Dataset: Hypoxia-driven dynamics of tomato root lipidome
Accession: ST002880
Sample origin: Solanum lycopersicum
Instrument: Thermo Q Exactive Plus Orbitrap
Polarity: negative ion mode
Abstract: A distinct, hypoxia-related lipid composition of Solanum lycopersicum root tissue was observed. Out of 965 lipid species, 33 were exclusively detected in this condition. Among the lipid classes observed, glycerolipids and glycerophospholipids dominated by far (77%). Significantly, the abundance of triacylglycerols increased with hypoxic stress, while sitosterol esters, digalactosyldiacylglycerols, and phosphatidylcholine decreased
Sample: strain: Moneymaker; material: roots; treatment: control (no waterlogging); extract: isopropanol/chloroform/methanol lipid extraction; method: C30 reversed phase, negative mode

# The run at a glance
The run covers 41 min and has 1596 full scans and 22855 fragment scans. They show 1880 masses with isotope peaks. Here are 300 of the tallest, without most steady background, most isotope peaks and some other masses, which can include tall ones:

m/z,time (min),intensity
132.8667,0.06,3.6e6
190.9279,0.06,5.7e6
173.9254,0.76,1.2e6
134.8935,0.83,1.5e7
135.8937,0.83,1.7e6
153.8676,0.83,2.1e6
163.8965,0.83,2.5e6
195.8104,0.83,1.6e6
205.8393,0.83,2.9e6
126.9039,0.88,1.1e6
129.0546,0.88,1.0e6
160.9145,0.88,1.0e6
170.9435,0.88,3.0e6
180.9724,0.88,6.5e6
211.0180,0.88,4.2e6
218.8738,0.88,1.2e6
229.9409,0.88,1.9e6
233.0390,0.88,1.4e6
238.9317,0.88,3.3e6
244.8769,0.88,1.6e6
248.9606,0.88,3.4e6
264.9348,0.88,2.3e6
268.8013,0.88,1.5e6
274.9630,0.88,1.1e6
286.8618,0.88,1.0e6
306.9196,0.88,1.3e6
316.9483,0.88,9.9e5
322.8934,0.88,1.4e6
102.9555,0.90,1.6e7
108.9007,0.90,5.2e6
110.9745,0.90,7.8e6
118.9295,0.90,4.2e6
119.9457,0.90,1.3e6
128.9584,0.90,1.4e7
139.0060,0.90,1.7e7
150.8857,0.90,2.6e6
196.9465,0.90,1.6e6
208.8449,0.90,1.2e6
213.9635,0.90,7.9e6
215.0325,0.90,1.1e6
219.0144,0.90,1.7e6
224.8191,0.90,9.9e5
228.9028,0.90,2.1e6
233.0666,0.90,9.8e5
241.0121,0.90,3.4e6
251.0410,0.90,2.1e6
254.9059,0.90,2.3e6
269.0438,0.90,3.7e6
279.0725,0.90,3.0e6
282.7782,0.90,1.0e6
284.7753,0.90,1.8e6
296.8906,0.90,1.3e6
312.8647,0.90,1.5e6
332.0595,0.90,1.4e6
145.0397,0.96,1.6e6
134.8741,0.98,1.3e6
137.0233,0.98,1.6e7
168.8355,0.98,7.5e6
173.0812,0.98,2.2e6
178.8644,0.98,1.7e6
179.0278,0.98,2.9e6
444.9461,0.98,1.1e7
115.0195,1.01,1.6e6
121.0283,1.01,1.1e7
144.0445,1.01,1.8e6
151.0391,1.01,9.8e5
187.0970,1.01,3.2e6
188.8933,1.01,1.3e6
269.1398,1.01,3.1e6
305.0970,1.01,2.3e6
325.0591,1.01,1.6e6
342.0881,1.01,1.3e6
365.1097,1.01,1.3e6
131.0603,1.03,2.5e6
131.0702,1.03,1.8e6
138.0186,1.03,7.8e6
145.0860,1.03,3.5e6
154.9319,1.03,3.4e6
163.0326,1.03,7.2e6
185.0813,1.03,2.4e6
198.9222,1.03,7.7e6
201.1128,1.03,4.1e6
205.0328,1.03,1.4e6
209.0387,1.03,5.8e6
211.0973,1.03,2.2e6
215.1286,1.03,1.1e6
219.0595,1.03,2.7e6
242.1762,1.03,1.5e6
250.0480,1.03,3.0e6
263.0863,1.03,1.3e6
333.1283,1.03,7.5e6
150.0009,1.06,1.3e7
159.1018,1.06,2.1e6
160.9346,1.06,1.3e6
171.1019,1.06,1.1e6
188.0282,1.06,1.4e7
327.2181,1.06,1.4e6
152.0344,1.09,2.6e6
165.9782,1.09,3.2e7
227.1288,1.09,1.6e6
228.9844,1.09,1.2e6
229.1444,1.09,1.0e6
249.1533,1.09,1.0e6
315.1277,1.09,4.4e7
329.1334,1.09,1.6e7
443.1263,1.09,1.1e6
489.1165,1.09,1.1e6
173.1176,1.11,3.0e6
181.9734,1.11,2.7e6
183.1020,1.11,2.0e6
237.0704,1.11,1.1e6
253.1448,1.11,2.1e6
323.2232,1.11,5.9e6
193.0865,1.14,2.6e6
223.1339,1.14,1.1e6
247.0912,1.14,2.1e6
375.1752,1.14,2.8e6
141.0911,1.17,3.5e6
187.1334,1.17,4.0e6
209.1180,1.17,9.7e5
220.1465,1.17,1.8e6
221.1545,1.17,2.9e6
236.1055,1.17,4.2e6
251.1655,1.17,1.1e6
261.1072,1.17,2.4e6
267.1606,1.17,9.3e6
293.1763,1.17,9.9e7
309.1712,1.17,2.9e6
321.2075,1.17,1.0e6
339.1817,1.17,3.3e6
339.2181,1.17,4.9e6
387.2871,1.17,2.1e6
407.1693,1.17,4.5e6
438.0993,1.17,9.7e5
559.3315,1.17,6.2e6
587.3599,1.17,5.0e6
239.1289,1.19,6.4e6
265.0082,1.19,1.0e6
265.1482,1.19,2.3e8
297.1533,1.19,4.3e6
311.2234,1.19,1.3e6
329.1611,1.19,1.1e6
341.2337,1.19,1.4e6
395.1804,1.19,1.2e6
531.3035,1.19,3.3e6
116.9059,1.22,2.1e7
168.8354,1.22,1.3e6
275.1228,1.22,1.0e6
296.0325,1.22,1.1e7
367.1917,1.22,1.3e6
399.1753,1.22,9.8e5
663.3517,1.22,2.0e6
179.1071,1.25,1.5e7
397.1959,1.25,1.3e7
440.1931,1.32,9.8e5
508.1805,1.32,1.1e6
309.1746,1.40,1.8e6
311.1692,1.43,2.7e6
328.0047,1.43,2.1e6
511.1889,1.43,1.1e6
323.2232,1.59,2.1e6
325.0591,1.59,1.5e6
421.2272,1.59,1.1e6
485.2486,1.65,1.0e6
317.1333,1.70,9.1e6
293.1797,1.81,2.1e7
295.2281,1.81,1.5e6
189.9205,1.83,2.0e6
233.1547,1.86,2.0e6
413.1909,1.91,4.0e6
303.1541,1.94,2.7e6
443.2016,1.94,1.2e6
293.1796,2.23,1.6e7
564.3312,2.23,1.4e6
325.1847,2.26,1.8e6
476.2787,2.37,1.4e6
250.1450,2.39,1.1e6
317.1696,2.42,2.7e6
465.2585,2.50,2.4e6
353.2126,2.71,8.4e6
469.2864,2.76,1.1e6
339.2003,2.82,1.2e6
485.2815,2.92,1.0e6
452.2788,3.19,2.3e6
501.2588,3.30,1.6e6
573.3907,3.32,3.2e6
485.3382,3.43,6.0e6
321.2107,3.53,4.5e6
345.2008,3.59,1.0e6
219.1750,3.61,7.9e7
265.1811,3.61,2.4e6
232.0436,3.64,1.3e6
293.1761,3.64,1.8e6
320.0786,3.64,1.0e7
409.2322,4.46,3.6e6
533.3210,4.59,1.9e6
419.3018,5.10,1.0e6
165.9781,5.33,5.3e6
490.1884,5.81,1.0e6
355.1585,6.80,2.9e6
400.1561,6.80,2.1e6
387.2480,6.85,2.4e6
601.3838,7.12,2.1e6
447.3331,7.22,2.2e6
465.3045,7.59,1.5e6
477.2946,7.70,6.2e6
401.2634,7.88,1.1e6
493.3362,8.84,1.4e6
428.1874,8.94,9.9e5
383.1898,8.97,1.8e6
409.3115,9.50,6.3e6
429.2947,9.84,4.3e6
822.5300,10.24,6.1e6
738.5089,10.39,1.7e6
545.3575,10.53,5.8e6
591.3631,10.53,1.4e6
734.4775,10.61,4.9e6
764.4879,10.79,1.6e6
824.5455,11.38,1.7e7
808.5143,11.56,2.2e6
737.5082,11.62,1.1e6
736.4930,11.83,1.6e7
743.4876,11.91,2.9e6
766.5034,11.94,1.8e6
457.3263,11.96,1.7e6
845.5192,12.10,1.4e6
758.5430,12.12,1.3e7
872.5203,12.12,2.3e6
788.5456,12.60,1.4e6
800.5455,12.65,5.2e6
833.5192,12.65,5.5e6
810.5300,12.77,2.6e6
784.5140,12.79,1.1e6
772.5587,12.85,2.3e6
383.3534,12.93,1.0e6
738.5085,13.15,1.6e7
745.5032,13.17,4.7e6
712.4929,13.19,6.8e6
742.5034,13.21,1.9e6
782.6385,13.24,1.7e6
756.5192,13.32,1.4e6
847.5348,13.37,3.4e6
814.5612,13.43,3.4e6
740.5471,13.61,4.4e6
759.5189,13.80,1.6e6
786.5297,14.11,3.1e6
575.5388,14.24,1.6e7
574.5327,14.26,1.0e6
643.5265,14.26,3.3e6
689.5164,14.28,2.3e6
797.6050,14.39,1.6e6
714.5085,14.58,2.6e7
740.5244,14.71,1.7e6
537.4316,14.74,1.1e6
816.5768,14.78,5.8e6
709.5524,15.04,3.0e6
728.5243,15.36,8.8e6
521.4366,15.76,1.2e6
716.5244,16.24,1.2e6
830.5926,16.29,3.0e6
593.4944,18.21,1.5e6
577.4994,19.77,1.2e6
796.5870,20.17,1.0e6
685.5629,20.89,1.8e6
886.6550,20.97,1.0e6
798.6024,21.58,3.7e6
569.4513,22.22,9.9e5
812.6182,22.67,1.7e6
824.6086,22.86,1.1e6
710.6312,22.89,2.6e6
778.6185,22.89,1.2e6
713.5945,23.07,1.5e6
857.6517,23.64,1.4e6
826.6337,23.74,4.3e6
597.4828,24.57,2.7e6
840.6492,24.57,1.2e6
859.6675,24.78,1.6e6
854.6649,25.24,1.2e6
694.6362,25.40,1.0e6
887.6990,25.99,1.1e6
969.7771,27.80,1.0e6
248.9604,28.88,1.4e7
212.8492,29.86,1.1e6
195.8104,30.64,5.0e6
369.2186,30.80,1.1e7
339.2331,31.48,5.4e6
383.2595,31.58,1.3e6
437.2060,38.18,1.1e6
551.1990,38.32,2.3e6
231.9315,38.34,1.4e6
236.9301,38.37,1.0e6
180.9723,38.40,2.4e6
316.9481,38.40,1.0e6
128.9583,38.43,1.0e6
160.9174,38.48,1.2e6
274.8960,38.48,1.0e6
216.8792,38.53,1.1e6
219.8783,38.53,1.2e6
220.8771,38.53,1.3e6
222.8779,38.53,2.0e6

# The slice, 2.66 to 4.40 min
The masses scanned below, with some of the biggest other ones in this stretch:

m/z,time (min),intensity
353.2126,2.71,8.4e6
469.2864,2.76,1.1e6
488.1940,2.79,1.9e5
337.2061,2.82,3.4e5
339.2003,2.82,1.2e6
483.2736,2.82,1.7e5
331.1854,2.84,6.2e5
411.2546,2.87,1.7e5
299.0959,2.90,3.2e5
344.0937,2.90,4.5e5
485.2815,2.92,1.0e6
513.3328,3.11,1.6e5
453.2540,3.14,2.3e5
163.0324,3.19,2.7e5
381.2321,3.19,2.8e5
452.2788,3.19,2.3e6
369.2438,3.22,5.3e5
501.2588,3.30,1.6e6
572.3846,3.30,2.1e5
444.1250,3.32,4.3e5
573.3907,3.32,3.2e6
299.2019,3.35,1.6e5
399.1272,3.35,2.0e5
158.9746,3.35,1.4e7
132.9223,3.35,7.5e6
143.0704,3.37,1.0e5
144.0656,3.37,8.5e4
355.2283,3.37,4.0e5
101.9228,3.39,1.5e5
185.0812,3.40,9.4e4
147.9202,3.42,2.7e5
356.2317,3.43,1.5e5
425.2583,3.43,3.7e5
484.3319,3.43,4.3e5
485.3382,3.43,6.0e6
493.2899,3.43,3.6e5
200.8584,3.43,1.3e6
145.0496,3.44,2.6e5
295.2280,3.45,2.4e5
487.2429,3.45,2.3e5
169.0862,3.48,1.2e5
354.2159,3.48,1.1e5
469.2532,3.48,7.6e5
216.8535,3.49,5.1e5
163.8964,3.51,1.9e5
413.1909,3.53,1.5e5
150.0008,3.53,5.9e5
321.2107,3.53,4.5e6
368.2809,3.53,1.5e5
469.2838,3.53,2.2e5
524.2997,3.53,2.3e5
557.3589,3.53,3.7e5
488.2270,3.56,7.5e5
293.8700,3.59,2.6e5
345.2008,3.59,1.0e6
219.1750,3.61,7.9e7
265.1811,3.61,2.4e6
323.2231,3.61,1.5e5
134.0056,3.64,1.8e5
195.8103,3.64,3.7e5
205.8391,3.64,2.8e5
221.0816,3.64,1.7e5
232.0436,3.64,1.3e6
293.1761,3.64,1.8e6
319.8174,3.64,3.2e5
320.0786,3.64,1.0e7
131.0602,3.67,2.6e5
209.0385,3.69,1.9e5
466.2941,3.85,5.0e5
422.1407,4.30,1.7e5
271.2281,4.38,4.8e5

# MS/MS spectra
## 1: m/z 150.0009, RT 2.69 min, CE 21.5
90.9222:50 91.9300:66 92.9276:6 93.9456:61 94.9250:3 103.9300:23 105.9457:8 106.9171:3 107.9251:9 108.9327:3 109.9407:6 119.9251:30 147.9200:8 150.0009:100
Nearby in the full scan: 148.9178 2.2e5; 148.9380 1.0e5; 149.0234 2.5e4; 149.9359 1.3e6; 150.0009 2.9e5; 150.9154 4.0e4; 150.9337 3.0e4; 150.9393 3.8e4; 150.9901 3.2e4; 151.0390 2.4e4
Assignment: Likely inorganic or metal-containing ion. Estimated probability 0.80. The spectrum may be mixed.

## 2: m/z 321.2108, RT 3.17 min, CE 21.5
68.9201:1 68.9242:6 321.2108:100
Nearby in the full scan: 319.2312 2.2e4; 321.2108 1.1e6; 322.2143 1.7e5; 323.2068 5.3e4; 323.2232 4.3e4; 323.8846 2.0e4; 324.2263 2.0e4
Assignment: Best ion formula, uncertain: C16H33O4S-. A better scan would help confirm this.

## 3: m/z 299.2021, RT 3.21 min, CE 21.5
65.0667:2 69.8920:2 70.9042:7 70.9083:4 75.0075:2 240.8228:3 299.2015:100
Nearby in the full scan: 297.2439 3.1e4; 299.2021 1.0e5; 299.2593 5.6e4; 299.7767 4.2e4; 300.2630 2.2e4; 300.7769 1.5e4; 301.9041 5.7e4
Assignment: Best ion formula, uncertain: C20H27O2-. Another ion of the same compound would help confirm this.

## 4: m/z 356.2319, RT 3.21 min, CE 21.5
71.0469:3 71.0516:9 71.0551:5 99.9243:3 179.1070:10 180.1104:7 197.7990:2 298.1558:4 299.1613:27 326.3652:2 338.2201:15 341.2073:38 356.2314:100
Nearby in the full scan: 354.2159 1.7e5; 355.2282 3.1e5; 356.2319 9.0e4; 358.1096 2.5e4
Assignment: Best ion formula, uncertain: C23H31O3-. The selected precursor is its M+1 isotope peak.

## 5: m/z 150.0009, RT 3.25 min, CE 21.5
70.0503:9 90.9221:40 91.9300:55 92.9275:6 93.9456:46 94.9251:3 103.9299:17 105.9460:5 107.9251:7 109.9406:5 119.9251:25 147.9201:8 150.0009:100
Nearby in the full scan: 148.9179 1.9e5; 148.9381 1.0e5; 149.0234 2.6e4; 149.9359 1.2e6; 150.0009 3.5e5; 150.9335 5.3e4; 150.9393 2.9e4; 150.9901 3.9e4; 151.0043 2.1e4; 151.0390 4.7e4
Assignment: Likely inorganic or metal-containing ion. Estimated probability 0.80. The spectrum may be mixed.

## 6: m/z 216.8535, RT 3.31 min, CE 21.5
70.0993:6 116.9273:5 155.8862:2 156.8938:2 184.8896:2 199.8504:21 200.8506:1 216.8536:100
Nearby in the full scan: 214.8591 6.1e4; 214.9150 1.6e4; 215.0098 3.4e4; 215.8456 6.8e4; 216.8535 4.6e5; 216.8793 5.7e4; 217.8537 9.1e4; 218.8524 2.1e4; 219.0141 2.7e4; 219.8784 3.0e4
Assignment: Likely inorganic or metal-containing ion. Estimated probability 0.80.

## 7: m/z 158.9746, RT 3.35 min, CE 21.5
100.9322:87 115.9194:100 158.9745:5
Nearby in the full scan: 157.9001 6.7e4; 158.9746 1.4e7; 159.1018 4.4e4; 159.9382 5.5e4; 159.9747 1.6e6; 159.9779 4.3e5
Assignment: Likely inorganic or metal-containing ion. Estimated probability 0.80.

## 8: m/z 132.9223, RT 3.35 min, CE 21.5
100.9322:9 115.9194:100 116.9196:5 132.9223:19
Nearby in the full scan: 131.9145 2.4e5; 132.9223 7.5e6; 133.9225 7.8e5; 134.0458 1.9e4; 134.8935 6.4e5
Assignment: Likely inorganic or metal-containing ion. A better scan would help confirm this. Estimated probability 0.78.

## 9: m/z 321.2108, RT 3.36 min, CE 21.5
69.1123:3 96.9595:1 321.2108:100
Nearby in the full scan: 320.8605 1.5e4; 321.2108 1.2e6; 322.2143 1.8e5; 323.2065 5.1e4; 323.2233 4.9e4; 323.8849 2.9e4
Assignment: Best ion formula, uncertain: C16H33O4S-. A better scan would help confirm this.

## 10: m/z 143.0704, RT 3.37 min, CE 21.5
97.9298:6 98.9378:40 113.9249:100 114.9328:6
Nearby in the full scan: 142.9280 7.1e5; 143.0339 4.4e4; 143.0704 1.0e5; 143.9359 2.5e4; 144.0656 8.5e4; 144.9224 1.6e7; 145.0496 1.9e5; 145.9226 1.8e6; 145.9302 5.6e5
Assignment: Likely inorganic or metal-containing ion. Estimated probability 0.80. The spectrum may be mixed.

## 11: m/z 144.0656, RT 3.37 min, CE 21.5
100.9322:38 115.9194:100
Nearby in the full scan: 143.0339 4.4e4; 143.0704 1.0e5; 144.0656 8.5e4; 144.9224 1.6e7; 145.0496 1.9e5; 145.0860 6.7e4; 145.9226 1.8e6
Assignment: Likely inorganic or metal-containing ion. Estimated probability 0.80.

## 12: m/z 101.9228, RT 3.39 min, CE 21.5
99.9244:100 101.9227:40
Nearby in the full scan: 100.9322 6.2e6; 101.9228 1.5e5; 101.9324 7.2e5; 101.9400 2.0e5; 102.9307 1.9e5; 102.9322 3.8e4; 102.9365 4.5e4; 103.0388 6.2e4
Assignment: Likely inorganic or metal-containing ion. A better scan would help confirm this. Estimated probability 0.78. The spectrum may be mixed.

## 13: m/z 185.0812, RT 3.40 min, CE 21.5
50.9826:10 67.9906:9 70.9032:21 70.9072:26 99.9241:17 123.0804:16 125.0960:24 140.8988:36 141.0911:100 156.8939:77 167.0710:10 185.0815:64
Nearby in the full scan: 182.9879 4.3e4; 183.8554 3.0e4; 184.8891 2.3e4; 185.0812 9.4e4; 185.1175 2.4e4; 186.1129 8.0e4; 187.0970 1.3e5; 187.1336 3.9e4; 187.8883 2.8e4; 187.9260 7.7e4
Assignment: Mass differences fit H2O to 167.0710, CO2 to 141.0911. No formula scored well. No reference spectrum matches.

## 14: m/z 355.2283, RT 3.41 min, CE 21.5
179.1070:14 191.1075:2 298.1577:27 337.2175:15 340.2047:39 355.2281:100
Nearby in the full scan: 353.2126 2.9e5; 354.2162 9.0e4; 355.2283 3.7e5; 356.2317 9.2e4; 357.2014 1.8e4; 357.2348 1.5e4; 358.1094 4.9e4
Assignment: Ion C23H31O3-, likely [M-H]- of C23H32O3; structure open. Estimated probability 0.99. Class: Benzene and substituted derivatives.
Assigned peaks:
355.2281 = C23H31O3- (precursor)
340.2047 = C22H28O3-•
337.2175 = C23H29O2-
298.1577 = C19H22O3-•
191.1075 = C12H15O2-
179.1070 = C11H15O2-

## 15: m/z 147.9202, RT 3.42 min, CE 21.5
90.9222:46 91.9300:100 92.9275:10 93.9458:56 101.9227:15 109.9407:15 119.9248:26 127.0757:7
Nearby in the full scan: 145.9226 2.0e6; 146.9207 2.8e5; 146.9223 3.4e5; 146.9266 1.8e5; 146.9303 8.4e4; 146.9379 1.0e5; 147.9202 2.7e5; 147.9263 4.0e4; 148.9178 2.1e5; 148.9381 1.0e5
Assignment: Likely inorganic or metal-containing ion. Estimated probability 0.80.

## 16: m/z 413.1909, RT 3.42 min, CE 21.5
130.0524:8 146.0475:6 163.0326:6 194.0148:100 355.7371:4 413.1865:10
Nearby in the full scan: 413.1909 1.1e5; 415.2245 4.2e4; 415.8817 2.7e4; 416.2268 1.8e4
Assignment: Ion C23H29N2O3S-, likely [M-H]- of C23H30N2O3S; structure open. Estimated probability 0.72.
Candidates for C23H30N2O3S [M-H]-, with the chance of each:
15% Cc1ccc2nc(S(=O)(=O)Cc3cc(C(C)(C)C)c(O)c(C(C)(C)C)c3)[nH]c2c1 (in silico)
85% other
Assigned peaks:
413.1865 = C23H29N2O3S- (precursor)
194.0148 = C8H6N2O2S-•
163.0326 = C8H7N2S-

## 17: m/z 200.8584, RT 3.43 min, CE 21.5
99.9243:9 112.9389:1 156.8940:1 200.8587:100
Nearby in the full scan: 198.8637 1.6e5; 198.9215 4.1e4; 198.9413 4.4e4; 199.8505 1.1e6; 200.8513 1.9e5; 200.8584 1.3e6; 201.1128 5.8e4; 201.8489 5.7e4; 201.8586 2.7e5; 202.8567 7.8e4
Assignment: Likely inorganic or metal-containing ion. Estimated probability 0.80.

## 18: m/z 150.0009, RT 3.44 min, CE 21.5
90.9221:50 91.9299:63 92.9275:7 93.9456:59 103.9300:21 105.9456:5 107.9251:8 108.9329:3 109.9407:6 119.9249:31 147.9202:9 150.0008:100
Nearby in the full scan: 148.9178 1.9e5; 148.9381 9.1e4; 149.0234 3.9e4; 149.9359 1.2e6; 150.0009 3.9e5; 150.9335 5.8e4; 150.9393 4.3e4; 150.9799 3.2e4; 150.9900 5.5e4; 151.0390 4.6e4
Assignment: Likely inorganic or metal-containing ion. Estimated probability 0.80. The spectrum may be mixed.

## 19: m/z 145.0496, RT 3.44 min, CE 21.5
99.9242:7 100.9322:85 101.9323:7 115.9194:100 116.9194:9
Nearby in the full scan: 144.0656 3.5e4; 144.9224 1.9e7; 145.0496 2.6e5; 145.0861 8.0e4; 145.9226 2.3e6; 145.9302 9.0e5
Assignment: Likely inorganic or metal-containing ion. Estimated probability 0.80. The spectrum may be mixed.

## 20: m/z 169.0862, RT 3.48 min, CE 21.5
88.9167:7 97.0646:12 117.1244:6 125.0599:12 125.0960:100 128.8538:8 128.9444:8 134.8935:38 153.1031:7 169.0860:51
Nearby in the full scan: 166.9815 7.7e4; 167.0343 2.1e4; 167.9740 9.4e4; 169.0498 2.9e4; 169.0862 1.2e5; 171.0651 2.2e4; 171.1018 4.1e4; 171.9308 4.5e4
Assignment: Mass differences fit CO2 to 125.0960. No formula scored well. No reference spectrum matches.

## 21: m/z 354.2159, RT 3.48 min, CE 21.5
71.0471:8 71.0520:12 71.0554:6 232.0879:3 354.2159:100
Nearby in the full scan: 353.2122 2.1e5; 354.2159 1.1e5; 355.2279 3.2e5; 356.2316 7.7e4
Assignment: Composition C23H29O3-; not identified further. The selected precursor is its M+1 isotope peak.

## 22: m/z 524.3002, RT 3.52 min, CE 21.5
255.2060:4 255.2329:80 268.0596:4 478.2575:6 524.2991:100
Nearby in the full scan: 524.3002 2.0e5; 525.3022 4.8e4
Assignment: Composition C24H47NO9P-; not identified further. Estimated probability 0.95.
Assigned peaks:
524.2991 = C24H47NO9P- (precursor)
478.2575 = C22H41NO8P-
268.0596 = C8H15NO7P-
255.2329 = C16H31O2-

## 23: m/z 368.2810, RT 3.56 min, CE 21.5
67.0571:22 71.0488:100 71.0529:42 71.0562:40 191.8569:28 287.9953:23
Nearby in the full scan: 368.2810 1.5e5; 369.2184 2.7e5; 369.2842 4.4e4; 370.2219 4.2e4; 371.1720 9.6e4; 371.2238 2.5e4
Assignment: Best ion formula, uncertain: C21H38NO4-. Some main peaks are unassigned, so the spectrum may be mixed.

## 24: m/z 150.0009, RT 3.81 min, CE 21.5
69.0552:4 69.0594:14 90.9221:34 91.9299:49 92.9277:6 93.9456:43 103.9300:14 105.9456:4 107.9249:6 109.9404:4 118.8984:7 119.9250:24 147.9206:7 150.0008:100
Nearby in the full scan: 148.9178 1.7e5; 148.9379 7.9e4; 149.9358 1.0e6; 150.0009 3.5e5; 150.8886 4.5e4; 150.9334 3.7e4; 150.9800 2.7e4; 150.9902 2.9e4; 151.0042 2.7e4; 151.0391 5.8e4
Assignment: Likely inorganic or metal-containing ion. Estimated probability 0.80. The spectrum may be mixed.

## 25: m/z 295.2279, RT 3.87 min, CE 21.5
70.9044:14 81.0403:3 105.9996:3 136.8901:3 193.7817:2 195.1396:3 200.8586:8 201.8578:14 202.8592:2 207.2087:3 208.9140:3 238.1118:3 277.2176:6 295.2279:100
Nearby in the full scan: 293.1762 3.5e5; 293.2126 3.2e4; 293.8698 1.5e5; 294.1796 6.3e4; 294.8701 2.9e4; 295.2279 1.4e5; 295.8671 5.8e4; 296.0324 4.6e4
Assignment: Best ion formula, uncertain: C18H31O3-.

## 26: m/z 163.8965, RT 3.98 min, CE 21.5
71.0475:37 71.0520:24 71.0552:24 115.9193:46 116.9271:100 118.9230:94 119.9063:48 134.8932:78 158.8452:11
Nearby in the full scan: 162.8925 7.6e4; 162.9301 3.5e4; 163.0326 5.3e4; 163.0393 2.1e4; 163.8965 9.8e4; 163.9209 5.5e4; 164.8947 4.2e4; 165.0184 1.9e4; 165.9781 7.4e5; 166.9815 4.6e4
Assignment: Likely inorganic or metal-containing ion. Estimated probability 0.80.

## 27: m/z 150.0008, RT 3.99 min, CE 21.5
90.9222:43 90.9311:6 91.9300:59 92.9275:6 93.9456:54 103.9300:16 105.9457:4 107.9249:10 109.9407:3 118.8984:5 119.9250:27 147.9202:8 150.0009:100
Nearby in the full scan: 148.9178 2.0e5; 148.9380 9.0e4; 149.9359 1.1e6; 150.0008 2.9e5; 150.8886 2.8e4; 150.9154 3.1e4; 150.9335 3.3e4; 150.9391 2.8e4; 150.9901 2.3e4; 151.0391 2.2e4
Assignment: Likely inorganic or metal-containing ion. Estimated probability 0.80. The spectrum may be mixed.

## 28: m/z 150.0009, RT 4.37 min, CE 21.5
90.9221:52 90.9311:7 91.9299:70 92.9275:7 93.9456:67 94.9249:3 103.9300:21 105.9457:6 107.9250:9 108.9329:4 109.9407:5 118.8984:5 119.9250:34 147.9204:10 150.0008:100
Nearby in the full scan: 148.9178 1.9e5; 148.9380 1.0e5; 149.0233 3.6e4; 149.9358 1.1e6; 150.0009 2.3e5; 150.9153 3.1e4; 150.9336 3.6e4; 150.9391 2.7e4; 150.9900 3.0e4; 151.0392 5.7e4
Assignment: Likely inorganic or metal-containing ion. Estimated probability 0.80. The spectrum may be mixed.

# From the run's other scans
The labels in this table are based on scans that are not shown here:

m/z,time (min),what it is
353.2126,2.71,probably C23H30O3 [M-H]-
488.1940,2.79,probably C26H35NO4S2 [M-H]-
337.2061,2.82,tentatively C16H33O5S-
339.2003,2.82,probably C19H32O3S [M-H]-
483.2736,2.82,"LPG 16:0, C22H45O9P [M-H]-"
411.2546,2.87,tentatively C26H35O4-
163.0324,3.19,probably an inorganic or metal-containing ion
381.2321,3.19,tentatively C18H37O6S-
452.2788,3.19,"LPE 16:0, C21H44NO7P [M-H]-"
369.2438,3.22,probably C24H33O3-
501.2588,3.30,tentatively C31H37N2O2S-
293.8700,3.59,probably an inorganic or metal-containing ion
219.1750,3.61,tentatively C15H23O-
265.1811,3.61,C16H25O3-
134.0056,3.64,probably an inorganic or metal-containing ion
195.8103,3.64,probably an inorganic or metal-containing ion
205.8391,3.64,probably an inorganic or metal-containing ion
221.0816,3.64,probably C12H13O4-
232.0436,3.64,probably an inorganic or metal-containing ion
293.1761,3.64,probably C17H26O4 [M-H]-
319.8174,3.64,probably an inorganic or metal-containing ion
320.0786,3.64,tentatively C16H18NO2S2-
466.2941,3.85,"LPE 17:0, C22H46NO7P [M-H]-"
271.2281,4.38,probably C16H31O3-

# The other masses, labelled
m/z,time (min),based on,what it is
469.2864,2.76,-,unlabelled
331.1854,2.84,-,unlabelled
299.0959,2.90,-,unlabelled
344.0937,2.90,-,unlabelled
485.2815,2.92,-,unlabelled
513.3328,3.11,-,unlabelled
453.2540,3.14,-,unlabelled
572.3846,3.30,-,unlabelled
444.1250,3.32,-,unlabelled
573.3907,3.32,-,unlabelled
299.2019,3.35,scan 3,tentatively C20H27O2-
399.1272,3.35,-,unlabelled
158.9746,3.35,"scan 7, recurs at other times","probably an inorganic or metal-containing ion (perhaps background, or a peak's tail)"
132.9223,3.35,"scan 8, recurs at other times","probably an inorganic or metal-containing ion (perhaps background, or a peak's tail)"
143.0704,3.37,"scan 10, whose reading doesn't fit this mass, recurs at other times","unlabelled (perhaps background, or a peak's tail)"
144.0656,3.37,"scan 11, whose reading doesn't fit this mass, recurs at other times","unlabelled (perhaps background, or a peak's tail)"
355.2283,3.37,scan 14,probably C23H32O3 [M-H]-
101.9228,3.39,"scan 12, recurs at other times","probably an inorganic or metal-containing ion (perhaps background, or a peak's tail)"
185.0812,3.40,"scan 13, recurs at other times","unlabelled (perhaps background, or a peak's tail)"
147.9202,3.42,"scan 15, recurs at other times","probably an inorganic or metal-containing ion (perhaps background, or a peak's tail)"
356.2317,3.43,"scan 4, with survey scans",probably an isotope peak of 355.2283
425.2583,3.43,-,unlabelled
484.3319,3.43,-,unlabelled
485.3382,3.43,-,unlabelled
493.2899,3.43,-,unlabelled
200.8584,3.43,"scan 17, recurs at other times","probably an inorganic or metal-containing ion (perhaps background, or a peak's tail)"
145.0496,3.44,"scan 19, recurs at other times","probably an inorganic or metal-containing ion (perhaps background, or a peak's tail)"
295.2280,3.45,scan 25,tentatively C18H31O3-
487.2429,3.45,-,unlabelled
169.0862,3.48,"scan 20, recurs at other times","unlabelled (perhaps background, or a peak's tail)"
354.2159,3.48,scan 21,perhaps an isotope peak of C23H29O3-
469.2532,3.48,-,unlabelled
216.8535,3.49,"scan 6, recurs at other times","probably an inorganic or metal-containing ion (perhaps background, or a peak's tail)"
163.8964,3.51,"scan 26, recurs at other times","probably an inorganic or metal-containing ion (perhaps background, or a peak's tail)"
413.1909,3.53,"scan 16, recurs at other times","probably C23H30N2O3S [M-H]- (perhaps background, or a peak's tail)"
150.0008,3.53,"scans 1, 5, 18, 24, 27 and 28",probably an inorganic or metal-containing ion
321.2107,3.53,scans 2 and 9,tentatively C16H33O4S-
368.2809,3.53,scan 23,tentatively C21H38NO4- (the spectrum may be mixed)
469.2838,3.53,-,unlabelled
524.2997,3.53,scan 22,C24H47NO9P-
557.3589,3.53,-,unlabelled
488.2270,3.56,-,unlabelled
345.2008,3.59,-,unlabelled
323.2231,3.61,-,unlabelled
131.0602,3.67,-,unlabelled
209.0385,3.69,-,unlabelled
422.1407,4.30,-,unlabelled